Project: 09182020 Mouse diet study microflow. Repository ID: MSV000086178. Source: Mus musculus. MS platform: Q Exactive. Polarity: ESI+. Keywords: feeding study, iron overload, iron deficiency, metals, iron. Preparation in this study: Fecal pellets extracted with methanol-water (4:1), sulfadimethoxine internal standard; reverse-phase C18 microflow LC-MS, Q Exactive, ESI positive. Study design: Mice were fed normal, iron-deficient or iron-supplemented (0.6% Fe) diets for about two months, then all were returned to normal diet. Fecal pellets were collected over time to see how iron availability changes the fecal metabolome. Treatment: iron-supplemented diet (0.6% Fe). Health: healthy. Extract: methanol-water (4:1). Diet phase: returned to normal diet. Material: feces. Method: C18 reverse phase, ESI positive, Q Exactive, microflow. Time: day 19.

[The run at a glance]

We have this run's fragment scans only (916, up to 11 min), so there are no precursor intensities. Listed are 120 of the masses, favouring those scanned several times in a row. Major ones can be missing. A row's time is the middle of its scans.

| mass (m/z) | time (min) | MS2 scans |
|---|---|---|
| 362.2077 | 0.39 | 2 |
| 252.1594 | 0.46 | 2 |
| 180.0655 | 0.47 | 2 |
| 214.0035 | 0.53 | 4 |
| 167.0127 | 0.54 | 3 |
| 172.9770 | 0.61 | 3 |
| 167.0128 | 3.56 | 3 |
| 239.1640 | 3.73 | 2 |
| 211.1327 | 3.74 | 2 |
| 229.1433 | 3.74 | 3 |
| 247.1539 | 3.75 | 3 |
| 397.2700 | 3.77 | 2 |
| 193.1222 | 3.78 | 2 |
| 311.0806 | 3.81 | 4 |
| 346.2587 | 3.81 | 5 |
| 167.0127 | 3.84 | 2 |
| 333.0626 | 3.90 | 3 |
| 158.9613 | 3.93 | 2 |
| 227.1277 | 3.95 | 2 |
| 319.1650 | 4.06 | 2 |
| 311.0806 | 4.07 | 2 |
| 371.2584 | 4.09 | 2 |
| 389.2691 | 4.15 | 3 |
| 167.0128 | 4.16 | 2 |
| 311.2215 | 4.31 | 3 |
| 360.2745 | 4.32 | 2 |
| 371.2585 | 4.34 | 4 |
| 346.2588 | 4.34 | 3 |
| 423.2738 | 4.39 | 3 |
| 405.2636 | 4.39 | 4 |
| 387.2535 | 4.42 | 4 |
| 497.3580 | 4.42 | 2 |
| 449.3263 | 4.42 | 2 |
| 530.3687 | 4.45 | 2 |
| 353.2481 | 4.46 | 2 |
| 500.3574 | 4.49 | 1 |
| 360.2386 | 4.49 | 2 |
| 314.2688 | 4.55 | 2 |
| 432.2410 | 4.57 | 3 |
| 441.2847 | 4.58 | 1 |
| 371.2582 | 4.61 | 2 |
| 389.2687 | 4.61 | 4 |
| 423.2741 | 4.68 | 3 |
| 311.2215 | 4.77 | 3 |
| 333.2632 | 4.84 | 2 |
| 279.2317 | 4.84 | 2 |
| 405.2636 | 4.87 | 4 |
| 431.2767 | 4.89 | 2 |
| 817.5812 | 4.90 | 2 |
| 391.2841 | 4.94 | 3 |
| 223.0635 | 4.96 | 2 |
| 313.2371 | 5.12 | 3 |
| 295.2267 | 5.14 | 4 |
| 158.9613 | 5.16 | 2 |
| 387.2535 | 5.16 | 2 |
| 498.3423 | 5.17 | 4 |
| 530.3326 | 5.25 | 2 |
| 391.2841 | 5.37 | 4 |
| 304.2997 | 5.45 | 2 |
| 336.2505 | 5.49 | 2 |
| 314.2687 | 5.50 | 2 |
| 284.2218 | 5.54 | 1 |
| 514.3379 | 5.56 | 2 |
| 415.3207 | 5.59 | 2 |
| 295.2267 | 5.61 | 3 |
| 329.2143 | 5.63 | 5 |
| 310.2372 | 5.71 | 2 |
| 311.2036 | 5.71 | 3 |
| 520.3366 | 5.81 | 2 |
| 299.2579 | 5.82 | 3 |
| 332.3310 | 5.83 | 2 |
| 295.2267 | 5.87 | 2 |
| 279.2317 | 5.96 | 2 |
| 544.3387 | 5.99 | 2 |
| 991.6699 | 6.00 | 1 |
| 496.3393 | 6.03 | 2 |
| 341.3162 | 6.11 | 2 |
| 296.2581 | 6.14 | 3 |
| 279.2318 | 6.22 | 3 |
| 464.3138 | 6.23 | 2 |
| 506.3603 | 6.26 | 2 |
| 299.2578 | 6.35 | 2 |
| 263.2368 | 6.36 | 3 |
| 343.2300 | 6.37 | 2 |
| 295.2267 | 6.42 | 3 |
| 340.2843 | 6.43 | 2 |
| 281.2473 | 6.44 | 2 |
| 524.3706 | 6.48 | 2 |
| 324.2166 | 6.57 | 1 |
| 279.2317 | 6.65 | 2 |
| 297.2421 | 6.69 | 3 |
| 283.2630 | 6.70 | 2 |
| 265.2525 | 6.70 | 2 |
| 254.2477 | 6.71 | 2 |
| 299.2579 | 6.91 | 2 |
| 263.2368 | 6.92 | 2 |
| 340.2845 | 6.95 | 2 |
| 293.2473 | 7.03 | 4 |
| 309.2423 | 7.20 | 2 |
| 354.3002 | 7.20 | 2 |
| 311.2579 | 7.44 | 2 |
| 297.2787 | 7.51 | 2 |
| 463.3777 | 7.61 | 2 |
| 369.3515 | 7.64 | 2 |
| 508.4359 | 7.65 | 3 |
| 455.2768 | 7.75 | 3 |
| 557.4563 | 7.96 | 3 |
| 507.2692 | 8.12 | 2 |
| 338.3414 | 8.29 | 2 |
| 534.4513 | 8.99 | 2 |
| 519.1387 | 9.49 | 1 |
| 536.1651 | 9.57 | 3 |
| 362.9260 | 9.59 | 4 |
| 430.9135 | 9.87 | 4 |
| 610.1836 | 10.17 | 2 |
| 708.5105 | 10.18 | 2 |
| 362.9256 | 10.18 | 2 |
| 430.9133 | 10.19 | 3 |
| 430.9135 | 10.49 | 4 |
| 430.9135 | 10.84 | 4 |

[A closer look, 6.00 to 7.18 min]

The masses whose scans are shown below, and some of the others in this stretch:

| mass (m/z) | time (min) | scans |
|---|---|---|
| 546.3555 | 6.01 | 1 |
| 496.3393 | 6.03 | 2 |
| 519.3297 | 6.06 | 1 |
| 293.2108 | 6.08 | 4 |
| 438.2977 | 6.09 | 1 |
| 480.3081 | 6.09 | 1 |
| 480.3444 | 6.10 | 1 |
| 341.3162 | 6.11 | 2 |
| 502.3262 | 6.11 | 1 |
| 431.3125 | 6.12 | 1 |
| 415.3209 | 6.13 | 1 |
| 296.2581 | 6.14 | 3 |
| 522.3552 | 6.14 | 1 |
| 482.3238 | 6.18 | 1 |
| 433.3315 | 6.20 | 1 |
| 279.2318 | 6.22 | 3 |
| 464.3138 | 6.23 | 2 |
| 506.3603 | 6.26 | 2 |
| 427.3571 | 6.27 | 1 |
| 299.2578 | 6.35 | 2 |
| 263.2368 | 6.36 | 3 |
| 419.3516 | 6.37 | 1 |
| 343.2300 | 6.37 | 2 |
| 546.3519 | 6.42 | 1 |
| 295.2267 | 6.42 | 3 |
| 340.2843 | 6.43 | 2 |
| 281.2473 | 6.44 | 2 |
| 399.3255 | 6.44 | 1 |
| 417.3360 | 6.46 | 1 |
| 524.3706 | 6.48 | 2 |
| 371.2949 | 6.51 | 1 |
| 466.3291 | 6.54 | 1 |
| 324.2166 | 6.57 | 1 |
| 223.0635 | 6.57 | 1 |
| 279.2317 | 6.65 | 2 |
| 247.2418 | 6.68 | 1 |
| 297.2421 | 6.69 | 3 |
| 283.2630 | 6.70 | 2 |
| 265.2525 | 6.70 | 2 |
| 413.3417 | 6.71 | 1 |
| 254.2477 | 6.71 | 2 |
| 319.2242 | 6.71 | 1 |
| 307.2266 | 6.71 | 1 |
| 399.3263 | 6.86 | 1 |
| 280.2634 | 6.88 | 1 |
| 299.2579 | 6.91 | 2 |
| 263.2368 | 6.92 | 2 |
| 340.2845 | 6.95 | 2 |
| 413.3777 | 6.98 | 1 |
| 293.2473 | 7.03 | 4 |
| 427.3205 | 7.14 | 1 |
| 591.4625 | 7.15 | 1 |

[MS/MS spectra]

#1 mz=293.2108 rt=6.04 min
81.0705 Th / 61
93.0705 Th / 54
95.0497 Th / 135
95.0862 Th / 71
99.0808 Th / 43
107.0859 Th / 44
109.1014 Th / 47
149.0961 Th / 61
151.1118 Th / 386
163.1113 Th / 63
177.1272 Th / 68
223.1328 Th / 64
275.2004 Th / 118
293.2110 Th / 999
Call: Ion formula C18H29O3+; adduct and structure open.
Peak assignments: 81.0705: C6H9+ | 93.0705: C7H9+ | 95.0497: C6H7O+ | 95.0862: C7H11+ | 99.0808: C6H11O+ | 107.0859: C8H11+ | 109.1014: C8H13+ | 149.0961: C10H13O+ | 151.1118: C10H15O+ | 163.1113: C11H15O+ | 177.1272: C12H17O+ | 223.1328: C13H19O3+ loss of C5H10 | 275.2004: C18H27O2+ loss of H2O | 293.2110: precursor

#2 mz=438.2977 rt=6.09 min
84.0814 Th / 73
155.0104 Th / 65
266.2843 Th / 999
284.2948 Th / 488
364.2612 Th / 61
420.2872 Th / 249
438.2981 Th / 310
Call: Lipid LPE O-16:1 (C21H44NO6P, [M+H]+), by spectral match.
Peak assignments: 84.0814: C5H10N+ | 155.0104: C3H8O5P+ | 266.2843: C18H36N+ | 284.2948: C18H38NO+ | 364.2612: C18H39NO4P+ loss of C3H6O2 | 420.2872: C21H43NO5P+ loss of H2O | 438.2981: precursor

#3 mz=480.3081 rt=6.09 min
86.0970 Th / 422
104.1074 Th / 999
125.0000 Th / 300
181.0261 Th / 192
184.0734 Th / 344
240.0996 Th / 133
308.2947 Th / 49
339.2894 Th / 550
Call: Ion formula C23H47NO7P+; adduct and structure open. Likely class: Glycerophospholipids.
Peak assignments: 86.0970: C5H12N+ | 104.1074: C5H14NO+ | 125.0000: C2H6O4P+ | 181.0261: C5H10O5P+ | 184.0734: C5H15NO4P+ | 240.0996: C8H19NO5P+ | 308.2947: C20H38NO+ | 339.2894: C21H39O3+

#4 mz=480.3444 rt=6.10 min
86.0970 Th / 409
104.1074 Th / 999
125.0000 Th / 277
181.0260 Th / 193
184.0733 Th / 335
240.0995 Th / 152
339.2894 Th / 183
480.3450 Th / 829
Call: Ion C24H51NO6P+, likely [M+H]+ of C24H50NO6P; structure open.
Peak assignments: 86.0970: C5H12N+ | 104.1074: C5H14NO+ | 125.0000: C2H6O4P+ | 181.0260: C5H10O5P+ | 184.0733: C5H15NO4P+ | 240.0995: C8H19NO5P+ | 339.2894: C21H39O3+ | 480.3450: precursor

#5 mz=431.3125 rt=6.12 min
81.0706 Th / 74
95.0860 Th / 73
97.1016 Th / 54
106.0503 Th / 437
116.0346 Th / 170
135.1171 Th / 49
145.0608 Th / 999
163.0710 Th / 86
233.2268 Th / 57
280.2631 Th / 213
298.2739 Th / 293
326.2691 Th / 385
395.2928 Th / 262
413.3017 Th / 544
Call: Ion C22H43N2O6+, likely [M+H]+ of C22H42N2O6; structure open. Likely class: Carboxylic acids and derivatives.
Peak assignments: 81.0706: C6H9+ | 95.0860: C7H11+ | 97.1016: C7H13+ | 106.0503: C3H8NO3+ | 116.0346: C4H6NO3+ | 145.0608: C5H9N2O3+ | 163.0710: C5H11N2O4+ | 233.2268: C17H29+ | 298.2739: C18H36NO2+ | 326.2691: C19H36NO3+ | 413.3017: C22H41N2O5+ loss of H2O

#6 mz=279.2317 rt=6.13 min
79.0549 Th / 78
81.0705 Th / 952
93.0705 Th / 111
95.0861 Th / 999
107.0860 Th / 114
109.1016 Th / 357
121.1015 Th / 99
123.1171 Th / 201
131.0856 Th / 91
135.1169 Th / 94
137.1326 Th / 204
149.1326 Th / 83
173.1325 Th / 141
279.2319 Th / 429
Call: Lipid FA 18:3 (C18H30O2, [M+H]+), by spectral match.
Peak assignments: 79.0549: C6H7+ | 81.0705: C6H9+ | 93.0705: C7H9+ | 95.0861: C7H11+ | 107.0860: C8H11+ | 109.1016: C8H13+ | 123.1171: C9H15+ | 131.0856: C10H11+ | 137.1326: C10H17+ | 149.1326: C11H17+ | 279.2319: precursor

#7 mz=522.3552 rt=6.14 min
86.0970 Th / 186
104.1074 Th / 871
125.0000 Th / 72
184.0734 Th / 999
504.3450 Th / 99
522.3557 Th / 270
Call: lysophosphatidylcholine; LPC 18:1; C26H52NO7P; [M+H]+. Double-bond position and branching are not determined.
Peak assignments: 86.0970: C5H12N+ | 104.1074: C5H14NO+ | 125.0000: C2H6O4P+ | 184.0734: C5H15NO4P+ | 504.3450: C26H51NO6P+ loss of H2O | 522.3557: precursor

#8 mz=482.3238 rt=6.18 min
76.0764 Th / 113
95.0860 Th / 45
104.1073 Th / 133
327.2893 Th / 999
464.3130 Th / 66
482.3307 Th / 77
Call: Ion C23H49NO7P+, likely [M+H]+ of C23H48NO7P; structure open.
Peak assignments: 76.0764: C3H10NO+ | 95.0860: C7H11+ | 104.1073: C5H14NO+ | 327.2893: C20H39O3+ | 482.3307: precursor
Chance of each structure for C23H48NO7P [M+H]+: CCCCCCCCCCCCCCCCC(=O)OCC(O)COP(=O)(O)OCCNC (in silico): 0.17 | none of these: 0.83

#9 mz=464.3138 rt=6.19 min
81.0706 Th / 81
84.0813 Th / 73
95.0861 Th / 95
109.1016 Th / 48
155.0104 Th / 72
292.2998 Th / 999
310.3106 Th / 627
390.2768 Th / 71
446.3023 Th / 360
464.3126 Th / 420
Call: Ion C23H47NO6P+, likely [M+H]+ of C23H46NO6P; structure open.
Peak assignments: 81.0706: C6H9+ | 84.0813: C5H10N+ | 95.0861: C7H11+ | 109.1016: C8H13+ | 155.0104: C3H8O5P+ | 292.2998: C20H38N+ | 310.3106: C20H40NO+ | 390.2768: C20H41NO4P+ loss of C3H6O2 | 464.3126: precursor
Chance of each structure for C23H46NO6P [M+H]+: CCCCCC=CCC=CCCCCCCCCNCCOP(=O)(O)OCC(O)CO (in silico): 0.13 | none of these: 0.87

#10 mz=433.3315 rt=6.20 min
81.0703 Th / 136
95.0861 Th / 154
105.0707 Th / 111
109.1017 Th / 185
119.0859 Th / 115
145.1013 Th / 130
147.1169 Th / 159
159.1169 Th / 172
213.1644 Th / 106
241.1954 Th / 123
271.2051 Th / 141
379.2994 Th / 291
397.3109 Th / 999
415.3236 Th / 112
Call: Ion formula C27H45O4+; adduct and structure open.
Peak assignments: 81.0703: C6H9+ | 95.0861: C7H11+ | 105.0707: C8H9+ | 109.1017: C8H13+ | 119.0859: C9H11+ | 145.1013: C11H13+ | 147.1169: C11H15+ | 159.1169: C12H15+ | 213.1644: C16H21+ | 241.1954: C18H25+ | 379.2994: C27H39O+ loss of 3 H2O | 397.3109: C27H41O2+ loss of 2 H2O

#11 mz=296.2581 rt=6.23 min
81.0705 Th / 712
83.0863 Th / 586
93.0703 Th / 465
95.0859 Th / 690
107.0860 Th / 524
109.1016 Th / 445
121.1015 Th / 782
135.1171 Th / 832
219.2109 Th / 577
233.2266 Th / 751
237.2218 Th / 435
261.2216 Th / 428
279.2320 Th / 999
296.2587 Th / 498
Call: Comes out with scan 6, and together they fit one molecule, C18H30O2, as [M+H]+ there and [M+NH4]+ here. The ion is then C18H34NO2+.
Peak assignments: 81.0705: C6H9+ | 83.0863: C6H11+ | 93.0703: C7H9+ | 95.0859: C7H11+ | 107.0860: C8H11+ | 109.1016: C8H13+ | 219.2109: C16H27+ loss of C2H7NO2 | 233.2266: C17H29+ loss of CH5NO2 | 237.2218: C16H29O+ loss of C2H5NO | 261.2216: C18H29O+ loss of H2O + NH3 | 279.2320: C18H31O2+ loss of NH3 | 296.2587: precursor

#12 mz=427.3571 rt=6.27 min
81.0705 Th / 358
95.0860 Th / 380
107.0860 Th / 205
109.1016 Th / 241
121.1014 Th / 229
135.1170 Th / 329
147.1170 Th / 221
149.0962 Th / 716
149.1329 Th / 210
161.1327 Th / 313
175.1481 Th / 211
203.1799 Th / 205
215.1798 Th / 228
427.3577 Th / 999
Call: Ion formula C29H47O2+; adduct and structure open. Likely class: Steroids and steroid derivatives.
Peak assignments: 81.0705: C6H9+ | 95.0860: C7H11+ | 107.0860: C8H11+ | 109.1016: C8H13+ | 147.1170: C11H15+ | 149.0962: C10H13O+ | 149.1329: C11H17+ | 161.1327: C12H17+ | 175.1481: C13H19+ | 203.1799: C15H23+ | 215.1798: C16H23+ | 427.3577: precursor

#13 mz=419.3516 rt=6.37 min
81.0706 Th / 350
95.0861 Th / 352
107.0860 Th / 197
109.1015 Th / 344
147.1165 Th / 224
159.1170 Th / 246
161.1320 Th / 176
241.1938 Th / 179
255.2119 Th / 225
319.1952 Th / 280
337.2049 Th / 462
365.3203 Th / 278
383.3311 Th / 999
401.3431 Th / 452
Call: Ion formula C27H47O3+; adduct and structure open.
Peak assignments: 81.0706: C6H9+ | 95.0861: C7H11+ | 107.0860: C8H11+ | 109.1015: C8H13+ | 147.1165: C11H15+ | 159.1170: C12H15+ | 161.1320: C12H17+ | 365.3203: C27H41+ loss of 3 H2O | 383.3311: C27H43O+ loss of 2 H2O | 401.3431: C27H45O2+ loss of H2O

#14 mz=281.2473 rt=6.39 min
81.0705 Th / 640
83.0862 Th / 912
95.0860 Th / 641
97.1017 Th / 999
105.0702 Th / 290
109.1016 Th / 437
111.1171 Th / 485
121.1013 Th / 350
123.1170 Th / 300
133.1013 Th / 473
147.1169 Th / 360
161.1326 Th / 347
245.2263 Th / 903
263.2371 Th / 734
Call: Ion formula C18H33O2+; adduct and structure open. Likely class: Fatty Acyls.
Peak assignments: 81.0705: C6H9+ | 83.0862: C6H11+ | 95.0860: C7H11+ | 97.1017: C7H13+ | 105.0702: C8H9+ | 109.1016: C8H13+ | 111.1171: C8H15+ | 123.1170: C9H15+ | 147.1169: C11H15+ | 245.2263: C18H29+ loss of 2 H2O | 263.2371: C18H31O+ loss of H2O

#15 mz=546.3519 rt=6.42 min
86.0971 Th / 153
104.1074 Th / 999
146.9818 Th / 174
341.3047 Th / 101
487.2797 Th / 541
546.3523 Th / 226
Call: C26H54NO7P, seen as [M+Na]+: LPC 18:0.
Peak assignments: 86.0971: C5H12N+ | 104.1074: C5H14NO+ | 146.9818: C2H5NaO4P+ | 341.3047: C21H41O3+ | 487.2797: C23H45NaO7P+ loss of C3H9N | 546.3523: precursor

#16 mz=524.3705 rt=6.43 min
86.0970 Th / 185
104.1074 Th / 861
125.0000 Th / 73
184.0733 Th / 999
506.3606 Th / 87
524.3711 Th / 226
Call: Elutes with scan 15, and together they fit one molecule, C26H54NO7P, as [M+Na]+ there and [M+H]+ here. [M+H]+ of LPC 18:0, C26H54NO7P (rule-based lipid annotation). The spectrum gives chain length, not branching or attachment site.
Peak assignments: 86.0970: C5H12N+ | 104.1074: C5H14NO+ | 125.0000: C2H6O4P+ | 184.0733: C5H15NO4P+ | 506.3606: C26H53NO6P+ loss of H2O | 524.3711: precursor

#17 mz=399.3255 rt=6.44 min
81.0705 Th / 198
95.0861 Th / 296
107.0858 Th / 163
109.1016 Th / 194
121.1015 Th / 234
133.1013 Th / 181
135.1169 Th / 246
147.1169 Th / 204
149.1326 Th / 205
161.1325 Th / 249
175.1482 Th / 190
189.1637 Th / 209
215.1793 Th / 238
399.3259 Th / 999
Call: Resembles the [M+H-2H2O]+ spectrum of ChenoDeoxyCholic acid (CC(CCC(=O)O)C1CCC2C3C(O)CC4CC(O)CCC4(C)C3CCC12C, m/z 357.2788); the precursor differs by +C3H6. That gives C27H43O2+. The link is tentative.
Peak assignments: 81.0705: C6H9+ | 95.0861: C7H11+ | 107.0858: C8H11+ | 109.1016: C8H13+ | 147.1169: C11H15+ | 149.1326: C11H17+ | 161.1325: C12H17+ | 175.1482: C13H19+ | 189.1637: C14H21+ | 215.1793: C16H23+ | 399.3259: precursor

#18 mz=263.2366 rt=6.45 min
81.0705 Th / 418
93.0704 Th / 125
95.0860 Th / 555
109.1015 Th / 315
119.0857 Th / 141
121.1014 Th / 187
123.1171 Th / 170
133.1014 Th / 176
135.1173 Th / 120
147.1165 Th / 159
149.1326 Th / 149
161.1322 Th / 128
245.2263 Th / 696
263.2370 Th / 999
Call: Ion formula C18H31O+; adduct and structure open.
Peak assignments: 81.0705: C6H9+ | 93.0704: C7H9+ | 95.0860: C7H11+ | 109.1015: C8H13+ | 119.0857: C9H11+ | 123.1171: C9H15+ | 147.1165: C11H15+ | 149.1326: C11H17+ | 161.1322: C12H17+ | 245.2263: C18H29+ loss of H2O | 263.2370: precursor

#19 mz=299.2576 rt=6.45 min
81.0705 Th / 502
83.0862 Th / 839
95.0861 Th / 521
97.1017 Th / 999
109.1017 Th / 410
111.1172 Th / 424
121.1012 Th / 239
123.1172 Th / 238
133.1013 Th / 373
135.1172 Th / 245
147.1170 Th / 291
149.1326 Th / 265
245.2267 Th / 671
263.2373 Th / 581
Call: Ion formula C18H35O3+; adduct and structure open.
Peak assignments: 81.0705: C6H9+ | 83.0862: C6H11+ | 95.0861: C7H11+ | 97.1017: C7H13+ | 109.1017: C8H13+ | 111.1172: C8H15+ | 123.1172: C9H15+ | 147.1170: C11H15+ | 149.1326: C11H17+ | 245.2267: C18H29+ loss of 3 H2O | 263.2373: C18H31O+ loss of 2 H2O

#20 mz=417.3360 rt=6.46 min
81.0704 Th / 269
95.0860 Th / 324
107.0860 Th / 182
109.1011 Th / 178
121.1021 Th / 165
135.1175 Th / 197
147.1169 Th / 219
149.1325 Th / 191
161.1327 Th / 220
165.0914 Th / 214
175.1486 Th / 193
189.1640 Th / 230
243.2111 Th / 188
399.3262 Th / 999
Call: Ion formula C27H45O3+; adduct and structure open. Likely class: Steroids and steroid derivatives.
Peak assignments: 81.0704: C6H9+ | 95.0860: C7H11+ | 107.0860: C8H11+ | 109.1011: C8H13+ | 147.1169: C11H15+ | 149.1325: C11H17+ | 161.1327: C12H17+ | 165.0914: C10H13O2+ | 175.1486: C13H19+ | 189.1640: C14H21+ | 243.2111: C18H27+ | 399.3262: C27H43O2+ loss of H2O
Chance of each structure: 3beta,7beta-Dihydroxy-5beta-cholestan-26-oic acid, CC(CCCC(C)C1CCC2C3C(O)CC4CC(O)CCC4(C)C3CCC12C)C(=O)O as [M+H-H2O]+: 0.12 | 3beta,12alpha-Dihydroxy-5beta-cholestan-26-oic acid, CC(CCCC(C)C1CCC2C3CCC4CC(O)CCC4(C)C3CC(O)C12C)C(=O)O as [M+H-H2O]+: 0.05 | 3-hydroxy-5-cholestenoic acid, CC(CCCC(C)C1CCC2C3CC=C4CC(O)CCC4(C)C3CCC12C)C(=O)O as [M+H]+: 0.04 | none of these: 0.79

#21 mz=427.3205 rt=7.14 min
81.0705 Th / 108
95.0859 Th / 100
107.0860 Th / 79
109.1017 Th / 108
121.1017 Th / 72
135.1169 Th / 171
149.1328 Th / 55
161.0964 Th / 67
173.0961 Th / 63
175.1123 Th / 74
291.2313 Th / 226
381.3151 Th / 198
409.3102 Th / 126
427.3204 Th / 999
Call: Ion formula C28H43O3+; adduct and structure open.
Peak assignments: 81.0705: C6H9+ | 95.0859: C7H11+ | 107.0860: C8H11+ | 109.1017: C8H13+ | 149.1328: C11H17+ | 161.0964: C11H13O+ | 173.0961: C12H13O+ | 175.1123: C12H15O+ | 381.3151: C27H41O+ loss of CH2O2 | 409.3102: C28H41O2+ loss of H2O | 427.3204: precursor

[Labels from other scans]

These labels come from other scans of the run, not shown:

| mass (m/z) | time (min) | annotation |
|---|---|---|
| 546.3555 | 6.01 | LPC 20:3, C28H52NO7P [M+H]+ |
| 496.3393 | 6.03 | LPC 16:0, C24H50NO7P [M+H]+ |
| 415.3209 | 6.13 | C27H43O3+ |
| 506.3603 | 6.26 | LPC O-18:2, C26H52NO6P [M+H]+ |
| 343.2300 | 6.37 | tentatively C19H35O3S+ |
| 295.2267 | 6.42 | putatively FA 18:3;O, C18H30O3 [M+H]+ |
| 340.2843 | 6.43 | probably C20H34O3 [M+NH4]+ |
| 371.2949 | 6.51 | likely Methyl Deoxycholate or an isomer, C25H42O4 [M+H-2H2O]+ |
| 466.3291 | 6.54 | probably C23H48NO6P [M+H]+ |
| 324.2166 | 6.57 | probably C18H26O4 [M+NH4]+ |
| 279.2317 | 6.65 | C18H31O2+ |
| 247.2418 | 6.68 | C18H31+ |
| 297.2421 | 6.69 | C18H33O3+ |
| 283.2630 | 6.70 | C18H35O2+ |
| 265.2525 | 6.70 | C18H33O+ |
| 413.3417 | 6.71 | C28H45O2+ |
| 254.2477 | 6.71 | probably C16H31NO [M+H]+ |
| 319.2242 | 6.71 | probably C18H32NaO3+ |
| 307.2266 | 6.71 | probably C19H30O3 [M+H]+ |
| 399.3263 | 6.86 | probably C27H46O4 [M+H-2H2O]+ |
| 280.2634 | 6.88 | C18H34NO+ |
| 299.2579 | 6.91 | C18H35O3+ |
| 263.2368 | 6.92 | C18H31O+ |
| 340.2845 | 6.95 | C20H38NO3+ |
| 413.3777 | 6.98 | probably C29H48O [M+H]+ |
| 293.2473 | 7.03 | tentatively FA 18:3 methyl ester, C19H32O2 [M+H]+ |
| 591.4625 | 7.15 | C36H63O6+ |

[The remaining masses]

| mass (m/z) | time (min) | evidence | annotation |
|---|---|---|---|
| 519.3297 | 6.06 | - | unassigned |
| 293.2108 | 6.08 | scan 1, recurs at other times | C18H29O3+ (perhaps background, or a peak's tail) |
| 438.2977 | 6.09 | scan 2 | putatively LPE O-16:1, C21H44NO6P [M+H]+ |
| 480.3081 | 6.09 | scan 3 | C23H47NO7P+ |
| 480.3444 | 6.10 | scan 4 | probably C24H50NO6P [M+H]+ |
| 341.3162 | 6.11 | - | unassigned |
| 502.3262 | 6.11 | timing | probably [M+Na]+ of the molecule that gives 480.3444 (C24H50NO6P) |
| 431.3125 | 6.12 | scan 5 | probably C22H42N2O6 [M+H]+ |
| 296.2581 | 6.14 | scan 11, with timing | probably [M+NH4]+ of the molecule that gives 279.2318 (putatively FA 18:3) |
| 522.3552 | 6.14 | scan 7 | LPC 18:1, C26H52NO7P [M+H]+ |
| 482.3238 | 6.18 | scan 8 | probably C23H48NO7P [M+H]+ |
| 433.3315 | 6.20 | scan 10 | C27H45O4+ |
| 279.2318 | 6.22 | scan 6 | putatively FA 18:3, C18H30O2 [M+H]+ |
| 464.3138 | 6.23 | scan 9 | probably C23H46NO6P [M+H]+ |
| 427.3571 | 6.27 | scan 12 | C29H47O2+ |
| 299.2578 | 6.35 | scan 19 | C18H35O3+ |
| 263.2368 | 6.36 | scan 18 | C18H31O+ |
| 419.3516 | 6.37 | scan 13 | C27H47O3+ |
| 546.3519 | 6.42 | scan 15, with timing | probably [M+Na]+ of the molecule that gives 524.3706 (LPC 18:0) |
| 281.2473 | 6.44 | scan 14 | C18H33O2+ |
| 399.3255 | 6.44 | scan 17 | C27H43O2+ |
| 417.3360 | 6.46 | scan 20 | C27H45O3+ |
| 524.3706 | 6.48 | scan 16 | LPC 18:0, C26H54NO7P [M+H]+ |
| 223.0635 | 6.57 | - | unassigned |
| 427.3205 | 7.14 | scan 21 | C28H43O3+ |

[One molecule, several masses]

- At 6.10 min, 2 masses probably come from one molecule, C24H50NO6P: 480.3444 [M+H]+ and 502.3262 [M+Na]+.
- At 6.22 min, 2 masses probably come from one molecule, putatively FA 18:3 (C18H30O2): 279.2318 [M+H]+ and 296.2581 [M+NH4]+.
- At 6.48 min, 2 masses probably come from one molecule, LPC 18:0 (C26H54NO7P): 524.3706 [M+H]+ and 546.3519 [M+Na]+.